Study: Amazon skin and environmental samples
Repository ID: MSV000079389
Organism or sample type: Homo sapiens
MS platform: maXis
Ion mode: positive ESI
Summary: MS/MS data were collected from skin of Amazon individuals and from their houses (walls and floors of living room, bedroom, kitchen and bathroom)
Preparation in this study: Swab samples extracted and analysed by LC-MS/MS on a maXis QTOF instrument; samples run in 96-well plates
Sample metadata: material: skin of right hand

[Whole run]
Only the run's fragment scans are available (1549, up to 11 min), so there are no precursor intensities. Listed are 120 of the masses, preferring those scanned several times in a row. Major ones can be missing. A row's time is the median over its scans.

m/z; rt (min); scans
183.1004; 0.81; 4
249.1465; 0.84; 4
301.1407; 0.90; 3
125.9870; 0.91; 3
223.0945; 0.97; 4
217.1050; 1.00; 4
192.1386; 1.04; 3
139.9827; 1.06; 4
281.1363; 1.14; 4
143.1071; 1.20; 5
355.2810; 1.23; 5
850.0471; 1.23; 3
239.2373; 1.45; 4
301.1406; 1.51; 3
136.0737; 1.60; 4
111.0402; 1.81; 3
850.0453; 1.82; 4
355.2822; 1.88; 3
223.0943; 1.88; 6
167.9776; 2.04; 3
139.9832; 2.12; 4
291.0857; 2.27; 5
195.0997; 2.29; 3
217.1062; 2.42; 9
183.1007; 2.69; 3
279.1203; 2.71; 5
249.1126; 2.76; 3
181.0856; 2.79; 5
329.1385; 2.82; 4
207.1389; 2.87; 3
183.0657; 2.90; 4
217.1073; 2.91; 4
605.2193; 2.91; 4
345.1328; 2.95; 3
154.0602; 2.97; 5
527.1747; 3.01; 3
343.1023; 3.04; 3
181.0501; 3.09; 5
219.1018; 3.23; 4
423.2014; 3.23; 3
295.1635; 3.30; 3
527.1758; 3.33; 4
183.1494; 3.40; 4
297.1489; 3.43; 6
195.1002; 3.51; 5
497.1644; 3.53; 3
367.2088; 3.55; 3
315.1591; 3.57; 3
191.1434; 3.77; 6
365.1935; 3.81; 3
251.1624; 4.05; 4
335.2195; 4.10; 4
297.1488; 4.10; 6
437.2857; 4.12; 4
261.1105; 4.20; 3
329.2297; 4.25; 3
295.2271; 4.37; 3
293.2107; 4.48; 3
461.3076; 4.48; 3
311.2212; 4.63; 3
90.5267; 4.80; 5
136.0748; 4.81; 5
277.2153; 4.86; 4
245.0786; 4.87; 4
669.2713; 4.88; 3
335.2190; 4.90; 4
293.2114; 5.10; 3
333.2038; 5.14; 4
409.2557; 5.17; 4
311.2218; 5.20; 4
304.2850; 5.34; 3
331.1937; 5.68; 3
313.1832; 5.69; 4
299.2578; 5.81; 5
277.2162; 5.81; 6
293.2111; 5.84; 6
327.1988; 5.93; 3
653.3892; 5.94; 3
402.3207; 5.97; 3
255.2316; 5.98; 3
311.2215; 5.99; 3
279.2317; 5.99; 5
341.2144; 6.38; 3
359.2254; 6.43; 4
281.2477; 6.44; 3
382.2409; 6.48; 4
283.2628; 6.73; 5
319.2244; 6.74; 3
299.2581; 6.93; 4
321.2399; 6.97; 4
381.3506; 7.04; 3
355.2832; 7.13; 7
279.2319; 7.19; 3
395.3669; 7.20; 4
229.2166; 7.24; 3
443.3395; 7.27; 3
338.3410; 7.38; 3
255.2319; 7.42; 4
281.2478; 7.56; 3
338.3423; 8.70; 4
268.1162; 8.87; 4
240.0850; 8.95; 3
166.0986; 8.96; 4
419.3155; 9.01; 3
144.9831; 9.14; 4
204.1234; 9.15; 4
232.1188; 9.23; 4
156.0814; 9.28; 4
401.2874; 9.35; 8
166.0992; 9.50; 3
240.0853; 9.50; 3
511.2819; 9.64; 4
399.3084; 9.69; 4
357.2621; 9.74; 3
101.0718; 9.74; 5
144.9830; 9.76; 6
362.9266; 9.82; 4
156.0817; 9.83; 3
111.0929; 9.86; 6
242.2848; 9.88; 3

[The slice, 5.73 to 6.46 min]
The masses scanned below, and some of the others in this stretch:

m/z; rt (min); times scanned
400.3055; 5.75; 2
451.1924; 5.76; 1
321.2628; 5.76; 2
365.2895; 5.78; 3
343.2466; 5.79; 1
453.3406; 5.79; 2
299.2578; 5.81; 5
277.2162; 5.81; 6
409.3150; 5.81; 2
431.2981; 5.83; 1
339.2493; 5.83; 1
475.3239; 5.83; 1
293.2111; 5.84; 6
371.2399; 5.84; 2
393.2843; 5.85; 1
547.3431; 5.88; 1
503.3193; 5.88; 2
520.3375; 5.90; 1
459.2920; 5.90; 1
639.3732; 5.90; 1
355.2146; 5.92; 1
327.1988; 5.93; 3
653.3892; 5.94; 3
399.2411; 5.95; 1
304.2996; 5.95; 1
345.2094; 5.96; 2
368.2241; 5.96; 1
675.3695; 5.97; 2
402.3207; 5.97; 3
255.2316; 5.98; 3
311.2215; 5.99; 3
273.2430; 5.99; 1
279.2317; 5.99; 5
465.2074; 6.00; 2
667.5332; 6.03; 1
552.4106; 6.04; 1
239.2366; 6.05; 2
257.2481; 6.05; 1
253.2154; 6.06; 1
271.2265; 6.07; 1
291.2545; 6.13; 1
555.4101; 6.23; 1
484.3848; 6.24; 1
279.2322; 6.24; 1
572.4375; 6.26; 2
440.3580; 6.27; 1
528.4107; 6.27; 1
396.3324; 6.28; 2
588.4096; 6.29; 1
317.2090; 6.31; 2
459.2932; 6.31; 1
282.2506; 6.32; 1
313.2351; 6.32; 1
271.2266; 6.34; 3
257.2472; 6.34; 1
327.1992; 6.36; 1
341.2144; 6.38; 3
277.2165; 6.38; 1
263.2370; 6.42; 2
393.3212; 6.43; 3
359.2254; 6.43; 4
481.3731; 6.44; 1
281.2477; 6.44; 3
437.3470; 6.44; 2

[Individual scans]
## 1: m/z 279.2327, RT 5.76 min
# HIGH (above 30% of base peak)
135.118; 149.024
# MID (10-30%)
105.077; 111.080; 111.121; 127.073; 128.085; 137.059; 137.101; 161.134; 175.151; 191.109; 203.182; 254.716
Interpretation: Ion formula probably C18H31O2+. Some main peaks are unassigned, so the spectrum may be mixed.

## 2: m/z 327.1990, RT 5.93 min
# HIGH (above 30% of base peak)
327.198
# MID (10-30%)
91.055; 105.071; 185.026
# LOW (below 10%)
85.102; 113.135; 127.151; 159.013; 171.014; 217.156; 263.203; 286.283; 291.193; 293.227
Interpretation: Ion formula probably C18H31O3S+. Possibly formed in the source.

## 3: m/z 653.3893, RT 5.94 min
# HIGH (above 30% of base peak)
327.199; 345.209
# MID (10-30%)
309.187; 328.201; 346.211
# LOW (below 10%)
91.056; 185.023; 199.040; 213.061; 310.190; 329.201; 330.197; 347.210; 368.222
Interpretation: Composition C36H61O6S2+; not identified further. Likely class: Benzene and substituted derivatives.
Assigned peaks: 345.209: C18H33O4S+; 327.199: C18H31O3S+; 309.187: C18H29O2S+; 199.040: C12H7O3+

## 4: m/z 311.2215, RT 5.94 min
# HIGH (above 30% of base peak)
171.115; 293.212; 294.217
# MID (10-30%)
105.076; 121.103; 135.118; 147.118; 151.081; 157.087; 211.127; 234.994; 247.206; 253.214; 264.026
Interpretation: Ion formula probably C18H31O4+. Some main peaks are unassigned, so the spectrum may be mixed.

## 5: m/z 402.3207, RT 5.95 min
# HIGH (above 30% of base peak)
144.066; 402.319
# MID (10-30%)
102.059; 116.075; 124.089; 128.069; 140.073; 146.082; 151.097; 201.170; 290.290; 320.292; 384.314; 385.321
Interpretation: Ion formula probably C22H44NO5+. This scan alone may not settle the call.

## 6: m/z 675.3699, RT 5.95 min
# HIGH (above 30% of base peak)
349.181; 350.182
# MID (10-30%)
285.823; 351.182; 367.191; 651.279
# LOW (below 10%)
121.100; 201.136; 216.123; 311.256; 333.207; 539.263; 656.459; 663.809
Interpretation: Composition C36H60NaO6S2+; not identified further. This ion alone may not settle the call.
Assigned peaks: 333.207: C20H29O4+; 311.256: C17H36NaO3+; 121.100: C9H13+

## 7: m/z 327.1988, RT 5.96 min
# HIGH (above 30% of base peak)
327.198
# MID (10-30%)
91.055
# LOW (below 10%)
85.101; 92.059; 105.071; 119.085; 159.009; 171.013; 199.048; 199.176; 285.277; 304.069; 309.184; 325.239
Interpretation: Ion formula probably C18H31O3S+. Possibly formed in the source.

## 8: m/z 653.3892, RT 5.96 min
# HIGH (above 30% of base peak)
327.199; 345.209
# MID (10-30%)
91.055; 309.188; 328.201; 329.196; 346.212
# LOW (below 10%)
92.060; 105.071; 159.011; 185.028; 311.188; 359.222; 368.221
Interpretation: Composition C36H61O6S2+; not identified further. Likely class: Benzene and substituted derivatives.
Assigned peaks: 345.209: C18H33O4S+; 327.199: C18H31O3S+; 309.188: C18H29O2S+; 91.055: C7H7+

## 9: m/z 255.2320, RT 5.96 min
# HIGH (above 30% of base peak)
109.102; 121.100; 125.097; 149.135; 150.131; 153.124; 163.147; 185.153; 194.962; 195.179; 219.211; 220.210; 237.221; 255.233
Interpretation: Composition C16H31O2+; not identified further. Some main peaks are unassigned, so the spectrum may be mixed.

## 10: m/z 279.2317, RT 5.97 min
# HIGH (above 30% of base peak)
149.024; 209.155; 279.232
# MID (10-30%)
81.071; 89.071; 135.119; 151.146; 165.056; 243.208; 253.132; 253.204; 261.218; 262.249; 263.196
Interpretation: Composition C18H31O2+; not identified further. Some main peaks are unassigned, so the spectrum may be mixed.

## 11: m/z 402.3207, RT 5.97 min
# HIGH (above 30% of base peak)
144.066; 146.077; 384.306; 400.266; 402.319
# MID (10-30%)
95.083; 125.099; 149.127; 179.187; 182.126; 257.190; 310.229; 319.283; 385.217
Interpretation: Ion formula probably C22H44NO5+. This scan alone may not settle the call. Some main peaks are unassigned, so the spectrum may be mixed.

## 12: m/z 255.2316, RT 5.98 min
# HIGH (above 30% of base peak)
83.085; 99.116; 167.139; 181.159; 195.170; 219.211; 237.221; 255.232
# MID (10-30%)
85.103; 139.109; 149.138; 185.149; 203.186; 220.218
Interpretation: Composition C16H31O2+; not identified further. Some main peaks are unassigned, so the spectrum may be mixed.

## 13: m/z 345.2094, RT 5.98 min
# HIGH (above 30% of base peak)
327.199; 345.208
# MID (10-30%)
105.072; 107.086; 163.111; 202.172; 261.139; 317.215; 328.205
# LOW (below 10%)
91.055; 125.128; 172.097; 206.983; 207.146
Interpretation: Composition C18H33O4S+; not identified further. Possibly formed in the source.
Assigned peaks: 345.208: C18H33O4S+ precursor; 327.199: C18H31O3S+ loss of H2O; 317.215: C17H33O3S+ loss of CO; 202.172: C15H22+•; 163.111: C11H15O+; 107.086: C8H11+; 105.072: C5H13S+; 91.055: C7H7+

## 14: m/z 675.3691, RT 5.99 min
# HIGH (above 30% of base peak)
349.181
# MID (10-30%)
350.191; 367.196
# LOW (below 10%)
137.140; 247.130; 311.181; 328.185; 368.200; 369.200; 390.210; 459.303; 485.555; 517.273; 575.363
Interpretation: Ion formula probably C36H60NaO6S2+. This ion alone may not settle the call.
Assigned peaks: 247.130: C13H20NaO3+

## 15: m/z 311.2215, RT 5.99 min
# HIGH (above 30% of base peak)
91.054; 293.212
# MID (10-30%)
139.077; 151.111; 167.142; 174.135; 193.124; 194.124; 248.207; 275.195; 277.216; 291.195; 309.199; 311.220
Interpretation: C18H31O4+; most likely C18H30O4 as [M+H]+. No structure assigned.

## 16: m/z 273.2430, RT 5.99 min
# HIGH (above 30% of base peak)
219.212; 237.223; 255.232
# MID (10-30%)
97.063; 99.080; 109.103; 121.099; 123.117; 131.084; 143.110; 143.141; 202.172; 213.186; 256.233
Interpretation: Composition C16H33O3+; not identified further.

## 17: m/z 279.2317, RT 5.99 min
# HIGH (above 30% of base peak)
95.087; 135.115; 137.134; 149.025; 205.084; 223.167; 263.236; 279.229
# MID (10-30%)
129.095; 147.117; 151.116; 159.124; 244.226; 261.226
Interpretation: Small ions: 147.117 C11H15+.

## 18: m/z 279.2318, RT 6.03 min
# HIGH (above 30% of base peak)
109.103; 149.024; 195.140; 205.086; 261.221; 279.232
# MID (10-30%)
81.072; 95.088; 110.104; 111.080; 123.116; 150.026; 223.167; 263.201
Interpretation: Composition C18H31O2+; not identified further. Some main peaks are unassigned, so the spectrum may be mixed.

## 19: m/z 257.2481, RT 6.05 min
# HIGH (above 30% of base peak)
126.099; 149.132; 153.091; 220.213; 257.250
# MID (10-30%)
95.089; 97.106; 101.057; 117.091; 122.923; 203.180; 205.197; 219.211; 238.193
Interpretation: No annotation.

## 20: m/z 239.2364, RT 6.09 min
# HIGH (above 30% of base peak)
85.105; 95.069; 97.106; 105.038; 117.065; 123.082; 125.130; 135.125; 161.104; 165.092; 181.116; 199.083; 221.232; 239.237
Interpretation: Ion formula probably C16H31O+. This scan alone may not settle the call. Some main peaks are unassigned, so the spectrum may be mixed.

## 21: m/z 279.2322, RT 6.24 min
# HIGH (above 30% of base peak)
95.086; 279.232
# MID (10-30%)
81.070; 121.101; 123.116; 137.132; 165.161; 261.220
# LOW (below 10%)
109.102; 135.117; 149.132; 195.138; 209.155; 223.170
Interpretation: Composition C18H31O2+; not identified further. Likely class: Fatty Acyls.
Assigned peaks: 279.232: C18H31O2+ precursor; 261.220: C18H29O+ loss of H2O; 223.170: C14H23O2+ loss of C4H8; 209.155: C13H21O2+ loss of C5H10; 195.138: C12H19O2+ loss of C6H12; 149.132: C11H17+; 137.132: C10H17+; 135.117: C10H15+; 123.116: C9H15+; 121.101: C9H13+; 109.102: C8H13+; 95.086: C7H11+; 81.070: C6H9+

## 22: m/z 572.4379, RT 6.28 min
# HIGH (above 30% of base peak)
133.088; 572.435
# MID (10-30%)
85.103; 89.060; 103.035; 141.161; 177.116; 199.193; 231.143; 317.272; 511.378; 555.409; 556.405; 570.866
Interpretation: Ion formula probably C28H62NO10+.

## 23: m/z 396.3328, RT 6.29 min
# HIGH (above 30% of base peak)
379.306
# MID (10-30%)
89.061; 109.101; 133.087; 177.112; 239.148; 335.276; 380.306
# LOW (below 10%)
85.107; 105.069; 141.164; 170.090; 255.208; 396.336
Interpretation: C20H46NO6+; most likely C20H42O6 as [M+NH4]+. No structure assigned. Likely class: Organooxygen compounds. This scan alone may not settle the call.
Ranked candidates for C20H42O6 [M+NH4]+: 2-[2-[2-[2-(2-decoxyethoxy)ethoxy]ethoxy]ethoxy]ethanol, CCCCCCCCCCOCCOCCOCCOCCOCCO (0.31); CC(C)CCCCCCCOCCOCCOCCOCCOCCO (0.10); CCCCCCC(C)CCOCCOCCOCCOCCOCCO (0.05); CCCCC(C)CCCCOCCOCCOCCOCCOCCO (0.05); CCCCCCCC(C)COCCOCCOCCOCCOCCO (0.04); other (0.45)
Assigned peaks: 396.336: C20H46NO6+ precursor; 379.306: C20H43O6+ loss of NH3; 239.148: C10H23O6+; 177.112: C8H17O4+; 141.164: C10H21+; 109.101: C8H13+; 105.069: C8H9+

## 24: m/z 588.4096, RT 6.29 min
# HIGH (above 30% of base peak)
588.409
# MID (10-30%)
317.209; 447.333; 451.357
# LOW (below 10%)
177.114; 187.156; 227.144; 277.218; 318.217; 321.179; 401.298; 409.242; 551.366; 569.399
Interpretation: C30H55N5NaO5+; most likely C30H55N5O5 as [M+Na]+. No structure assigned. This ion alone may not settle the call.
Assigned peaks: 588.409: C30H55N5NaO5+ precursor; 409.242: C18H34N4NaO5+; 227.144: C16H19O+; 187.156: C8H19N4O+

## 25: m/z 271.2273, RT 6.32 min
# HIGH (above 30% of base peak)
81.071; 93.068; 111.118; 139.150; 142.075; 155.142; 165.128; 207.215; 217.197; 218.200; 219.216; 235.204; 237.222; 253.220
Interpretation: Unassigned.

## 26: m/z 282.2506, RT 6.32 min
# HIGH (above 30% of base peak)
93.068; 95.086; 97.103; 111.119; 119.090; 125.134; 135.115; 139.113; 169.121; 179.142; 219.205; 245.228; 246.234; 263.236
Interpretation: Ion formula probably C18H33O2+. The selected precursor is its M+1 isotope peak.

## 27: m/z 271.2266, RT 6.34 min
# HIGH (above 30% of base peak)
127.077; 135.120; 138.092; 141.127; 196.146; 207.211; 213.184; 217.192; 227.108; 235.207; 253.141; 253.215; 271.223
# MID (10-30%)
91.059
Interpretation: Composition C16H31O3+; not identified further. Some main peaks are unassigned, so the spectrum may be mixed.

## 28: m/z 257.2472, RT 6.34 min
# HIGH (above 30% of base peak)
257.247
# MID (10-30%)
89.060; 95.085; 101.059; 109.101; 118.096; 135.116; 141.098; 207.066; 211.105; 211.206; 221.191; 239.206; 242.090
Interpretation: Ion formula probably C16H33O2+. This scan alone may not settle the call.

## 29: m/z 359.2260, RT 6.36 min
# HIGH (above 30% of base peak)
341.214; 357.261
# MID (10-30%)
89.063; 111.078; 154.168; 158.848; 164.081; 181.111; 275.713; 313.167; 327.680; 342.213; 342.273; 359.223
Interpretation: Losses from the precursor: H2O to 341.214.

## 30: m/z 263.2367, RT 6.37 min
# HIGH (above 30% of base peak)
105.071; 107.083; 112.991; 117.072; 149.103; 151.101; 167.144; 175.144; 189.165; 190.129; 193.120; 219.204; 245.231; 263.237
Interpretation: Composition C18H31O+; not identified further. This scan alone may not settle the call. Some main peaks are unassigned, so the spectrum may be mixed.

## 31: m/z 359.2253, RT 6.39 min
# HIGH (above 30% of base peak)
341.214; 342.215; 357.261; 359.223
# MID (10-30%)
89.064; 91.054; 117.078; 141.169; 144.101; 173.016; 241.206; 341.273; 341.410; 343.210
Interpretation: Losses from the precursor: H2O to 341.214. Small ions: 91.054 C7H7+. Often a marker: 91.054 (benzyl or tropylium); isomers are possible.

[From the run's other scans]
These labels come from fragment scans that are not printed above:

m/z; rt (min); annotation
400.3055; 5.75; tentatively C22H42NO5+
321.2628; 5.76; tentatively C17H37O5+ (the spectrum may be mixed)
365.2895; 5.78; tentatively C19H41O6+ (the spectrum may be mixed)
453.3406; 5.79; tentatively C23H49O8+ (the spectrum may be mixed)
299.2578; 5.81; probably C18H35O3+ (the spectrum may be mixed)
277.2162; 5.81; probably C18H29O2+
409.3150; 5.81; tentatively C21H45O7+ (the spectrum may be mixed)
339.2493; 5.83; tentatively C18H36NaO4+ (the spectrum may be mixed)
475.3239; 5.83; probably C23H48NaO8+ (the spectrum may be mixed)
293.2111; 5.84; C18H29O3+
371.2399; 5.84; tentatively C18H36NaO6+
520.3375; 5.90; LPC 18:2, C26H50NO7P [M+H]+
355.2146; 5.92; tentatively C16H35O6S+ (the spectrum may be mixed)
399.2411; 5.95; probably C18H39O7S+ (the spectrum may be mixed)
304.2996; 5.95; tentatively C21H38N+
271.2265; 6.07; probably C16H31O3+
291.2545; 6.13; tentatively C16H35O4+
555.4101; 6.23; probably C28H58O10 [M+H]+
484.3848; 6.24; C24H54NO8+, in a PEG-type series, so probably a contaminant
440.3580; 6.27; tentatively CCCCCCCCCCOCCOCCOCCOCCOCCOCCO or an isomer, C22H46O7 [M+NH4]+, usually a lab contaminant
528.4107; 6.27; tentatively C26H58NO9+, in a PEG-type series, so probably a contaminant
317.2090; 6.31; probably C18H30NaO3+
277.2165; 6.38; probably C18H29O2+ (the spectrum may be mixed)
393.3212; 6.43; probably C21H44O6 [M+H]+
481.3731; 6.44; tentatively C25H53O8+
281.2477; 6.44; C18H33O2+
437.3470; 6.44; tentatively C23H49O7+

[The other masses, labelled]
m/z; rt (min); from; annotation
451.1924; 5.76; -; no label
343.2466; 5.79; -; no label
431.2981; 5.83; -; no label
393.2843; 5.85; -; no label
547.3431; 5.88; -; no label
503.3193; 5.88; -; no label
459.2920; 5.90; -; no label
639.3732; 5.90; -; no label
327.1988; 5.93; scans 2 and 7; tentatively C18H31O3S+
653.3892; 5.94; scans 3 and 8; C36H61O6S2+
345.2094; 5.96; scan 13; probably C18H33O4S+
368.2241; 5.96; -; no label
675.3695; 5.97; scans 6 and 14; probably C36H60NaO6S2+
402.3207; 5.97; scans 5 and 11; tentatively C22H44NO5+
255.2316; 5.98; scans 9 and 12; probably C16H31O2+ (the spectrum may be mixed)
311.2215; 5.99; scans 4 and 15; probably C18H30O4 [M+H]+
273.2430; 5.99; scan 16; probably C16H33O3+
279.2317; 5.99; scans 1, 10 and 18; tentatively C18H31O2+ (the spectrum may be mixed)
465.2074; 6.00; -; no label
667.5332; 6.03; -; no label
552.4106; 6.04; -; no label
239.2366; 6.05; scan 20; tentatively C16H31O+ (the spectrum may be mixed)
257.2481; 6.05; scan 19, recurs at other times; no label (perhaps background, or a peak's tail)
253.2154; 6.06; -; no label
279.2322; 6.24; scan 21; C18H31O2+
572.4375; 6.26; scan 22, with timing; probably [M+NH4]+ of the molecule that gives 555.4101 (C28H58O10)
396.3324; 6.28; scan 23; probably C20H42O6 [M+NH4]+, in a PEG-type series, so probably a contaminant
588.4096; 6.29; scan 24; probably C30H55N5O5 [M+Na]+
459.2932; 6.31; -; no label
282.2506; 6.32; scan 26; perhaps an isotope peak of C18H33O2+
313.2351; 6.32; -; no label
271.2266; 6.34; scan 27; probably C16H31O3+ (the spectrum may be mixed)
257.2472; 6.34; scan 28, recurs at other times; tentatively C16H33O2+ (perhaps background, or a peak's tail)
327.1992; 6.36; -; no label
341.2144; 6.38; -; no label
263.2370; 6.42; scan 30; probably C18H31O+ (the spectrum may be mixed)
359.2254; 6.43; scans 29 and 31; no label

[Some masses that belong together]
- At 6.23 min, 2 masses probably come from one molecule, C28H58O10: 555.4101 [M+H]+ and 572.4375 [M+NH4]+.